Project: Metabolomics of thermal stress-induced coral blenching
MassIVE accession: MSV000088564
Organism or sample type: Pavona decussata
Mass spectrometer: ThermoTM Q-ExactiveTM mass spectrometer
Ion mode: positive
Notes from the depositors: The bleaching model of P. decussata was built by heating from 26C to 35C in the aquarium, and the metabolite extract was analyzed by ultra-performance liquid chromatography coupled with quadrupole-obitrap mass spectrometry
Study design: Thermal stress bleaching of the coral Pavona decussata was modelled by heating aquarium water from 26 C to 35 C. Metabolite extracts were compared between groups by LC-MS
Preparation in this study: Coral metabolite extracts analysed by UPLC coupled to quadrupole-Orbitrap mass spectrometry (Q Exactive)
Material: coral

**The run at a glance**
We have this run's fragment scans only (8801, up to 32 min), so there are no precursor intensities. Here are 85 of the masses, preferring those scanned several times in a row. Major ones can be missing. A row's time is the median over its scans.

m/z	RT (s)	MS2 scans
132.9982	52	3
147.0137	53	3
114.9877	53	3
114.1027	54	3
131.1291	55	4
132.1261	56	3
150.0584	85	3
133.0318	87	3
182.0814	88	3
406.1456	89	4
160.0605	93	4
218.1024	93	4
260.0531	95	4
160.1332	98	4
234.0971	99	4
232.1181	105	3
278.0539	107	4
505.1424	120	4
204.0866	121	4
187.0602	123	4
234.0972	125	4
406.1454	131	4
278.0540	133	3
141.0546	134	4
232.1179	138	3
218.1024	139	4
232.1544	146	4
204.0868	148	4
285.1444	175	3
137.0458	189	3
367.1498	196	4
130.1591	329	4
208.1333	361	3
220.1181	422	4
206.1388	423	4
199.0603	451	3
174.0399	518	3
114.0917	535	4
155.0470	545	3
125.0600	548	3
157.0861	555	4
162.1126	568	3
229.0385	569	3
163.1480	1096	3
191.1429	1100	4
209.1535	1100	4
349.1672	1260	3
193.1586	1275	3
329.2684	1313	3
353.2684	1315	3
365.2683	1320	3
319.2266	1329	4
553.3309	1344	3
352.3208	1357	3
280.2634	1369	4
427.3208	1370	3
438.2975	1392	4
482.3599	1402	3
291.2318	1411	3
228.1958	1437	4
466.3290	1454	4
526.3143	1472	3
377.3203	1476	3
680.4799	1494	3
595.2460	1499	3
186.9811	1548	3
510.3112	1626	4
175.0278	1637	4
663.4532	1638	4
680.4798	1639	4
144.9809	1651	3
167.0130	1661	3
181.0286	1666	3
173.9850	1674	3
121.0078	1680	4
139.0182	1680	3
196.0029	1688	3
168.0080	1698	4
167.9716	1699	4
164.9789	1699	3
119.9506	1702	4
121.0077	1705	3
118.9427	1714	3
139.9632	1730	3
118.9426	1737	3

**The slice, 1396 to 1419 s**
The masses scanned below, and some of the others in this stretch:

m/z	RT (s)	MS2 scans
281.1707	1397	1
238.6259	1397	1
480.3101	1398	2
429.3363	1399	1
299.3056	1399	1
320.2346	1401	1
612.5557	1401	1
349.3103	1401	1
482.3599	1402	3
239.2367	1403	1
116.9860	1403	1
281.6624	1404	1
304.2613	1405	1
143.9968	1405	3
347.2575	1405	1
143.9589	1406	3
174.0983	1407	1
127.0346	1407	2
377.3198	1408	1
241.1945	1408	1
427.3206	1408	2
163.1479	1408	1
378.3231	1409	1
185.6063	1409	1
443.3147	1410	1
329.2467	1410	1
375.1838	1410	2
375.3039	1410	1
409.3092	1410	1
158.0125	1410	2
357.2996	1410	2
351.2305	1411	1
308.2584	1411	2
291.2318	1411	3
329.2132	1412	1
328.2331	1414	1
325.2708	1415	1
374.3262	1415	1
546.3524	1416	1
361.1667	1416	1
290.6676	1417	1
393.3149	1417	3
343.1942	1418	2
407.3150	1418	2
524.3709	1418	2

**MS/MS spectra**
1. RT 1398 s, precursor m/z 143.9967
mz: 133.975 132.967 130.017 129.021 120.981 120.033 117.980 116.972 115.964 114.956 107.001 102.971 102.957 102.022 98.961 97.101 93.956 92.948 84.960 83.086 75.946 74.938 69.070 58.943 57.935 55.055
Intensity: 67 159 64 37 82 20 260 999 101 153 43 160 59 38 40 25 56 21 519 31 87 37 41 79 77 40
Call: Reads as inorganic or metal-containing ion.

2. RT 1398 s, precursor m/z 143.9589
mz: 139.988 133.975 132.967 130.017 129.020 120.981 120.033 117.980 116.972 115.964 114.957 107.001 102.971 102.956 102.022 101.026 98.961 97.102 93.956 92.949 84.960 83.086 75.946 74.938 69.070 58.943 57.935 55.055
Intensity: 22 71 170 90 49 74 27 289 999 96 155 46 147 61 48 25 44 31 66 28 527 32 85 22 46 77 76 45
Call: Reads as inorganic or metal-containing ion.

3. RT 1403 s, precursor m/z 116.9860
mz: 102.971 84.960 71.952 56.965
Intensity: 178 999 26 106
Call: Reads as inorganic or metal-containing ion.

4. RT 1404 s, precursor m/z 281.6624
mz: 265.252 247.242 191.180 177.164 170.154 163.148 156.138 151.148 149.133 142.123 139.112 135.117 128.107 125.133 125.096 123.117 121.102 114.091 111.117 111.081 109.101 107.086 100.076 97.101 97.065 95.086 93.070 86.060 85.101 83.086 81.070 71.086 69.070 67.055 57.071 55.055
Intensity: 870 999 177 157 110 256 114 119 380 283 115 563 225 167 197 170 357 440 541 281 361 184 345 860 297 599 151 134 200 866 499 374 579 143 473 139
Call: Low-mass fragments fit 81.070 C6H9+, 71.086 C5H11+, 69.070 C5H9+, 67.055 C5H7+, 57.071 C4H9+. Formula: undetermined. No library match.

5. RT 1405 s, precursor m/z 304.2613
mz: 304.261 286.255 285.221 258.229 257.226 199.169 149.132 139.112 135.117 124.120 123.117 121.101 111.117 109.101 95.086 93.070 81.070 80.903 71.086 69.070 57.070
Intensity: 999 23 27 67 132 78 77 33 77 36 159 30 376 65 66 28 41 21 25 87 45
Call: A weak lead: FA 18:1 amide, C18H35NO, [M+Na]+. This ion alone may not settle the call.
Peaks: 57.070 C4H9+; 69.070 C5H9+; 71.086 C5H11+; 81.070 C6H9+; 93.070 C7H9+; 95.086 C7H11+; 109.101 C8H13+; 111.117 C8H15+; 121.101 C9H13+; 123.117 C9H15+; 135.117 C10H15+; 139.112 C9H15O+; 149.132 C11H17+; 304.261 C18H35NNaO+ precursor

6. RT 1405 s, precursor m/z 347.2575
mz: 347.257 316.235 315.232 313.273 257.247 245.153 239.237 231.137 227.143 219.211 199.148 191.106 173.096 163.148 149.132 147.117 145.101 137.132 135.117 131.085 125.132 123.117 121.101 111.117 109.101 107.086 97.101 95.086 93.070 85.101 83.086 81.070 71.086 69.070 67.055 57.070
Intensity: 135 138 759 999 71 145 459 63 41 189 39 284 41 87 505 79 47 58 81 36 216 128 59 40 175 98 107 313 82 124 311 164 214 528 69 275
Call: C22H35O3+; most likely C22H34O3 as [M+H]+. No structure assigned. This scan alone may not settle the call.
Peaks: 57.070 C4H9+; 67.055 C5H7+; 69.070 C5H9+; 71.086 C5H11+; 81.070 C6H9+; 83.086 C6H11+; 85.101 C6H13+; 93.070 C7H9+; 95.086 C7H11+; 97.101 C7H13+; 107.086 C8H11+; 109.101 C8H13+; 111.117 C8H15+; 121.101 C9H13+; 123.117 C9H15+; 125.132 C9H17+; 135.117 C10H15+; 137.132 C10H17+; 145.101 C11H13+; 147.117 C11H15+; 149.132 C11H17+; 163.148 C12H19+; 173.096 C12H13O+; 191.106 C12H15O2+; 219.211 C16H27+; 239.237 C16H31O+; 245.153 C16H21O2+; 315.232 C21H31O2+ (CH4O lost); 347.257 C22H35O3+ precursor
Candidates for C22H34O3 [M+H]+, with the chance of each: Volemolide, COC12CCC3(C)C(CCC3C(C)C=CC(C)C(C)C)C1=CC(=O)O2: 35%; COC(=O)C1=CC(=O)CCC2(C)C1CCC2C(C)C=CC(C)C(C)C: 5%; Demethylincisterol A5, CC(=CC(C)C1CCC2C3=CC(=O)OC3(O)CCC21C)C(C)C(C)C: 3%; other: 57%

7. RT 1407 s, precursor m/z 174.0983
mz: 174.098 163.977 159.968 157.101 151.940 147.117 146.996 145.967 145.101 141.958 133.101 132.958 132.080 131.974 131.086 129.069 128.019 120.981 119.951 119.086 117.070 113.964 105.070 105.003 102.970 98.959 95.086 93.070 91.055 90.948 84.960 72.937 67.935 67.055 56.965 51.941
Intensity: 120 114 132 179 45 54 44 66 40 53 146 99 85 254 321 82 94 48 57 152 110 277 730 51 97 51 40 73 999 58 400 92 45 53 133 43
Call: Low-mass fragments fit 93.070 C7H9+. Formula: undetermined. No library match.

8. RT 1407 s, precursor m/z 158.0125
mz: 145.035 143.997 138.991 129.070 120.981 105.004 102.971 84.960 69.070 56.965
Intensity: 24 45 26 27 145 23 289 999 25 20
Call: Likely calcium adduct ion: CaC4H8NO3+.

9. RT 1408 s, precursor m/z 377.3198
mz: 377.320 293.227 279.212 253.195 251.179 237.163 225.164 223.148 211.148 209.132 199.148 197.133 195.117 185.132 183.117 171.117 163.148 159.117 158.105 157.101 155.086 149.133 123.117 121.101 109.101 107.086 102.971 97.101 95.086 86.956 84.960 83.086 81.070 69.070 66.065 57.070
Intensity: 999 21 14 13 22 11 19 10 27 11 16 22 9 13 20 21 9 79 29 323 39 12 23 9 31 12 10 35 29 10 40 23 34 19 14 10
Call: Best ion formula, uncertain: C28H41+.
Peaks: 69.070 C5H9+; 81.070 C6H9+; 83.086 C6H11+; 95.086 C7H11+; 97.101 C7H13+; 109.101 C8H13+; 123.117 C9H15+; 155.086 C12H11+; 157.101 C12H13+; 159.117 C12H15+; 171.117 C13H15+; 183.117 C14H15+; 185.132 C14H17+; 197.133 C15H17+; 199.148 C15H19+; 211.148 C16H19+; 225.164 C17H21+; 251.179 C19H23+; 253.195 C19H25+; 279.212 C21H27+ (C7H14 lost); 293.227 C22H29+ (C6H12 lost); 377.320 C28H41+ precursor

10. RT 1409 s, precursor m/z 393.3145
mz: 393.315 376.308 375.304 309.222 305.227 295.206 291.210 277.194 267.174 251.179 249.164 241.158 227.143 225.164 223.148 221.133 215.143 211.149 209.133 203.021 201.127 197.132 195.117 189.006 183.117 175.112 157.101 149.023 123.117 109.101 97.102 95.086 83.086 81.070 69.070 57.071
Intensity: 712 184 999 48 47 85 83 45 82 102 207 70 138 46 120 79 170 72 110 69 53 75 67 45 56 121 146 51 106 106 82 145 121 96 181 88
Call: Ion formula C28H41O+; adduct and structure open.
Peaks: 57.071 C4H9+; 69.070 C5H9+; 81.070 C6H9+; 83.086 C6H11+; 95.086 C7H11+; 97.102 C7H13+; 109.101 C8H13+; 123.117 C9H15+; 157.101 C12H13+; 175.112 C12H15O+; 183.117 C14H15+; 195.117 C15H15+; 197.132 C15H17+; 201.127 C14H17O+; 209.133 C16H17+; 211.149 C16H19+; 215.143 C15H19O+; 221.133 C17H17+; 223.148 C17H19+; 225.164 C17H21+; 227.143 C16H19O+; 241.158 C17H21O+; 249.164 C19H21+; 251.179 C19H23+; 267.174 C19H23O+; 291.210 C22H27+; 295.206 C21H27O+ (C7H14 lost); 305.227 C23H29+ (C5H12O lost); 309.222 C22H29O+ (C6H12 lost); 375.304 C28H39+ (H2O lost); 393.315 C28H41O+ precursor

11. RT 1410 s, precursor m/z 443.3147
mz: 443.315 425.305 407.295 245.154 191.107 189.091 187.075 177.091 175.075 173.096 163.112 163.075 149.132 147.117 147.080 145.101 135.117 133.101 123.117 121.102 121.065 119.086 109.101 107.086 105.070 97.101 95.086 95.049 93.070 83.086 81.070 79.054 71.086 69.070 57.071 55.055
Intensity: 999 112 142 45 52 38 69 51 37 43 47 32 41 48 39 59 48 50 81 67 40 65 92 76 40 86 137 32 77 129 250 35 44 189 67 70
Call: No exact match. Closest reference: Ergosterol peroxide, CC(C)C(C)C=CC(C)C1CCC2C1(C)CCC1C23C=CC2(CC(O)CCC12C)OO3 ([M+H]+ 429.3363), shifted by +13.9793 (+O -H2). Ion C28H43O4+, neutral C28H42O4. Probably CH2 oxidized to a carbonyl; the site is not known. The scaffold is a hypothesis.
Peaks: 55.055 C4H7+; 57.071 C4H9+; 69.070 C5H9+; 79.054 C6H7+; 81.070 C6H9+; 83.086 C6H11+; 93.070 C7H9+; 95.049 C6H7O+; 95.086 C7H11+; 97.101 C7H13+; 105.070 C8H9+; 107.086 C8H11+; 109.101 C8H13+; 119.086 C9H11+; 121.065 C8H9O+; 121.102 C9H13+; 123.117 C9H15+; 133.101 C10H13+; 135.117 C10H15+; 145.101 C11H13+; 147.080 C10H11O+; 147.117 C11H15+; 149.132 C11H17+; 163.075 C10H11O2+; 163.112 C11H15O+; 173.096 C12H13O+; 175.075 C11H11O2+; 187.075 C12H11O2+; 189.091 C12H13O2+; 191.107 C12H15O2+; 407.295 C28H39O2+ (2 H2O lost); 425.305 C28H41O3+ (H2O lost); 443.315 C28H43O4+ precursor

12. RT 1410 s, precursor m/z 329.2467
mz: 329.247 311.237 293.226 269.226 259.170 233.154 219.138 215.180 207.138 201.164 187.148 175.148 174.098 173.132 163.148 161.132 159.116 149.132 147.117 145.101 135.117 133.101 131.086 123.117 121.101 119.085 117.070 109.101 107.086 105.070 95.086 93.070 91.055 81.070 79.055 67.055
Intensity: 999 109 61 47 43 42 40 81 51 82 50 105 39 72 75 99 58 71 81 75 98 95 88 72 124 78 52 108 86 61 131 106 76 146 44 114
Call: Ion formula C22H33O2+; adduct and structure open. Likely class: Fatty Acyls.
Peaks: 67.055 C5H7+; 79.055 C6H7+; 81.070 C6H9+; 91.055 C7H7+; 93.070 C7H9+; 95.086 C7H11+; 105.070 C8H9+; 107.086 C8H11+; 109.101 C8H13+; 117.070 C9H9+; 119.085 C9H11+; 121.101 C9H13+; 123.117 C9H15+; 131.086 C10H11+; 133.101 C10H13+; 135.117 C10H15+; 145.101 C11H13+; 147.117 C11H15+; 149.132 C11H17+; 159.116 C12H15+; 161.132 C12H17+; 163.148 C12H19+; 173.132 C13H17+; 175.148 C13H19+; 187.148 C14H19+; 201.164 C15H21+; 207.138 C13H19O2+; 215.180 C16H23+; 219.138 C14H19O2+; 233.154 C15H21O2+ (C7H12 lost); 259.170 C17H23O2+ (C5H10 lost); 269.226 C20H29+ (C2H4O2 lost); 311.237 C22H31O+ (H2O lost); 329.247 C22H33O2+ precursor

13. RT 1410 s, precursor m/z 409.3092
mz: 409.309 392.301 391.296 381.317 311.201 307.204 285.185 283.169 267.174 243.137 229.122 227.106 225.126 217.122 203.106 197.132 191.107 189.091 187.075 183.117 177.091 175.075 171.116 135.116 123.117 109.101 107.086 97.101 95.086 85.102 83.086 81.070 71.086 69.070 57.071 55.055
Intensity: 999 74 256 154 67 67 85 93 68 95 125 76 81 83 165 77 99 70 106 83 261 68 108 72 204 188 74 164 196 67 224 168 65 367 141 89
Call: Best ion formula, uncertain: C28H41O2+. This ion alone may not settle the call.
Peaks: 55.055 C4H7+; 57.071 C4H9+; 69.070 C5H9+; 71.086 C5H11+; 81.070 C6H9+; 83.086 C6H11+; 85.102 C6H13+; 95.086 C7H11+; 97.101 C7H13+; 107.086 C8H11+; 109.101 C8H13+; 123.117 C9H15+; 135.116 C10H15+; 171.116 C13H15+; 177.091 C11H13O2+; 183.117 C14H15+; 187.075 C12H11O2+; 189.091 C12H13O2+; 191.107 C12H15O2+; 197.132 C15H17+; 203.106 C13H15O2+; 217.122 C14H17O2+; 227.106 C15H15O2+; 229.122 C15H17O2+; 267.174 C19H23O+; 283.169 C19H23O2+; 285.185 C19H25O2+; 311.201 C21H27O2+ (C7H14 lost); 381.317 C27H41O+ (CO lost); 409.309 C28H41O2+ precursor

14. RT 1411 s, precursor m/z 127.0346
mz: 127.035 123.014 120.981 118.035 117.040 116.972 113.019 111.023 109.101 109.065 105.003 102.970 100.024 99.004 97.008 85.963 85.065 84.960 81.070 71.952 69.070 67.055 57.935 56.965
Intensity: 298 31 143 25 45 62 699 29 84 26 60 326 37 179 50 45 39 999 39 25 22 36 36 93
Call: Mass differences fit C2H4 to 99.004. Formula: undetermined. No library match.

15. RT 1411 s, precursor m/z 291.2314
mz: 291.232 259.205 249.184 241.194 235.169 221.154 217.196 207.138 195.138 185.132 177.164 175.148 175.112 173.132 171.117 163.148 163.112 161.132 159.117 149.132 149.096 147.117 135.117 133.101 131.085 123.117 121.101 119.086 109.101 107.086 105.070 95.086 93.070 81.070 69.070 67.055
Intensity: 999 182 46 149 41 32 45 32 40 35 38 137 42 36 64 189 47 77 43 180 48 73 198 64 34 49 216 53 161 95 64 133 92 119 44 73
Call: Ion formula C19H31O2+; adduct and structure open.
Peaks: 67.055 C5H7+; 69.070 C5H9+; 81.070 C6H9+; 93.070 C7H9+; 95.086 C7H11+; 105.070 C8H9+; 107.086 C8H11+; 109.101 C8H13+; 119.086 C9H11+; 121.101 C9H13+; 123.117 C9H15+; 131.085 C10H11+; 133.101 C10H13+; 135.117 C10H15+; 147.117 C11H15+; 149.096 C10H13O+; 149.132 C11H17+; 159.117 C12H15+; 161.132 C12H17+; 163.112 C11H15O+; 163.148 C12H19+; 173.132 C13H17+; 175.112 C12H15O+; 175.148 C13H19+; 177.164 C13H21+; 195.138 C12H19O2+ (C7H12 lost); 207.138 C13H19O2+ (C6H12 lost); 217.196 C16H25+ (C3H6O2 lost); 221.154 C14H21O2+ (C5H10 lost); 235.169 C15H23O2+ (C4H8 lost); 259.205 C18H27O+ (CH4O lost); 291.232 C19H31O2+ precursor

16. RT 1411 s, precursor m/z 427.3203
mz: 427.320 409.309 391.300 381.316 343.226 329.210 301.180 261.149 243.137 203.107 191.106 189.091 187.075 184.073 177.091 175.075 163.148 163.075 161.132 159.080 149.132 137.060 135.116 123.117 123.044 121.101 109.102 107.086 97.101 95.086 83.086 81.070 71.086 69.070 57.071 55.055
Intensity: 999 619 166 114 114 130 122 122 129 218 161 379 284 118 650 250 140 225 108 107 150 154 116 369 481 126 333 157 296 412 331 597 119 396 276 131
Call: Ion formula C28H43O3+; adduct and structure open.
Peaks: 55.055 C4H7+; 57.071 C4H9+; 69.070 C5H9+; 71.086 C5H11+; 81.070 C6H9+; 83.086 C6H11+; 95.086 C7H11+; 97.101 C7H13+; 107.086 C8H11+; 109.102 C8H13+; 121.101 C9H13+; 123.044 C7H7O2+; 123.117 C9H15+; 135.116 C10H15+; 137.060 C8H9O2+; 149.132 C11H17+; 159.080 C11H11O+; 161.132 C12H17+; 163.075 C10H11O2+; 163.148 C12H19+; 175.075 C11H11O2+; 177.091 C11H13O2+; 187.075 C12H11O2+; 189.091 C12H13O2+; 191.106 C12H15O2+; 203.107 C13H15O2+; 261.149 C16H21O3+; 301.180 C19H25O3+; 343.226 C22H31O3+ (C6H12 lost); 381.316 C27H41O+ (CH2O2 lost); 391.300 C28H39O+ (2 H2O lost); 427.320 C28H43O3+ precursor

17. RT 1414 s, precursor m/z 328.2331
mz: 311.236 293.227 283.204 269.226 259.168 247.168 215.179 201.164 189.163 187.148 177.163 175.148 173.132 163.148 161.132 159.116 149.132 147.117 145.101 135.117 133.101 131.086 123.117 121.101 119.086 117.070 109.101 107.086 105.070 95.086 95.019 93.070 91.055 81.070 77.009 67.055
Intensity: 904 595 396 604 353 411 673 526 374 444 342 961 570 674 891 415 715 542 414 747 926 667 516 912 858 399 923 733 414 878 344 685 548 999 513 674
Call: Best ion formula, uncertain: C14H34NO7+. This spectrum alone may not be enough to confirm it.
Peaks: 67.055 C5H7+; 81.070 C6H9+; 91.055 C7H7+; 93.070 C7H9+; 95.086 C7H11+; 105.070 C8H9+; 107.086 C8H11+; 109.101 C8H13+; 117.070 C9H9+; 119.086 C9H11+; 121.101 C9H13+; 123.117 C9H15+; 131.086 C10H11+; 133.101 C10H13+; 135.117 C10H15+; 145.101 C11H13+; 147.117 C11H15+; 149.132 C11H17+; 159.116 C12H15+; 161.132 C12H17+; 163.148 C12H19+; 173.132 C13H17+; 175.148 C13H19+

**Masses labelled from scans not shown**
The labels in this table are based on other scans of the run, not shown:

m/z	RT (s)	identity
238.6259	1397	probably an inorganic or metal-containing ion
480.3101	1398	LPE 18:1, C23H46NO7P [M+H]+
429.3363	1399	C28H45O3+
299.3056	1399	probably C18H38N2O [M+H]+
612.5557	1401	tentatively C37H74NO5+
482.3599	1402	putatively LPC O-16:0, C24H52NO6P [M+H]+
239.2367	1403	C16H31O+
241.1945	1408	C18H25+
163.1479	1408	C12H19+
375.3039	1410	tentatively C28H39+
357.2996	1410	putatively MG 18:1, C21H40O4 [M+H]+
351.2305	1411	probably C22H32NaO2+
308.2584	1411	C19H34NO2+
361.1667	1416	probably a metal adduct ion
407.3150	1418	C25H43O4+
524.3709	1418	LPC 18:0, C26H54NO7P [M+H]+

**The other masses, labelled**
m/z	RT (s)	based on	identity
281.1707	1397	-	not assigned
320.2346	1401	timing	probably [M+K]+ of the molecule that gives 304.2613 (tentatively FA 18:1 amide), usually a lab contaminant
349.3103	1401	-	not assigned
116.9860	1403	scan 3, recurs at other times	probably an inorganic or metal-containing ion (perhaps background, or a peak's tail)
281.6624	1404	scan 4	not assigned
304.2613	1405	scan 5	tentatively FA 18:1 amide, C18H35NO [M+Na]+, usually a lab contaminant
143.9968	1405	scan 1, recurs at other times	probably an inorganic or metal-containing ion (perhaps background, or a peak's tail)
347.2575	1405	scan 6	probably C22H34O3 [M+H]+
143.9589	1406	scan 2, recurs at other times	probably an inorganic or metal-containing ion (perhaps background, or a peak's tail)
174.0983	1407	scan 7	not assigned
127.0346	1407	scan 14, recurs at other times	not assigned (perhaps background, or a peak's tail)
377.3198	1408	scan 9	tentatively C28H41+
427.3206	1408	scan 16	C28H43O3+
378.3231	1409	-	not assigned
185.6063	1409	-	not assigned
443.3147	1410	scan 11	probably C28H42O4 [M+H]+
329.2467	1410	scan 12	C22H33O2+
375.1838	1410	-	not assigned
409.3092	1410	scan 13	tentatively C28H41O2+
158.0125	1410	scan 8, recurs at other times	probably a calcium adduct ion (perhaps background, or a peak's tail)
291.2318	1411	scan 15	C19H31O2+
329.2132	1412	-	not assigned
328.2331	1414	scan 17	tentatively C14H34NO7+
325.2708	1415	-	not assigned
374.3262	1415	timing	probably [M+NH4]+ of the molecule that gives 357.2996 (putatively MG 18:1)
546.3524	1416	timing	probably [M+Na]+ of the molecule that gives 524.3709 (LPC 18:0)
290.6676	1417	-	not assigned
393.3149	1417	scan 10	C28H41O+
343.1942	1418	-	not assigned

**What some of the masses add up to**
- At 1405 s, 2 masses probably come from one molecule, tentatively FA 18:1 amide (C18H35NO), usually a lab contaminant: 304.2613 [M+Na]+ and 320.2346 [M+K]+.
- At 1410 s, 2 masses probably come from one molecule, putatively MG 18:1 (C21H40O4): 357.2996 [M+H]+ and 374.3262 [M+NH4]+.
- At 1418 s, 2 masses probably come from one molecule, LPC 18:0 (C26H54NO7P): 524.3709 [M+H]+ and 546.3524 [M+Na]+.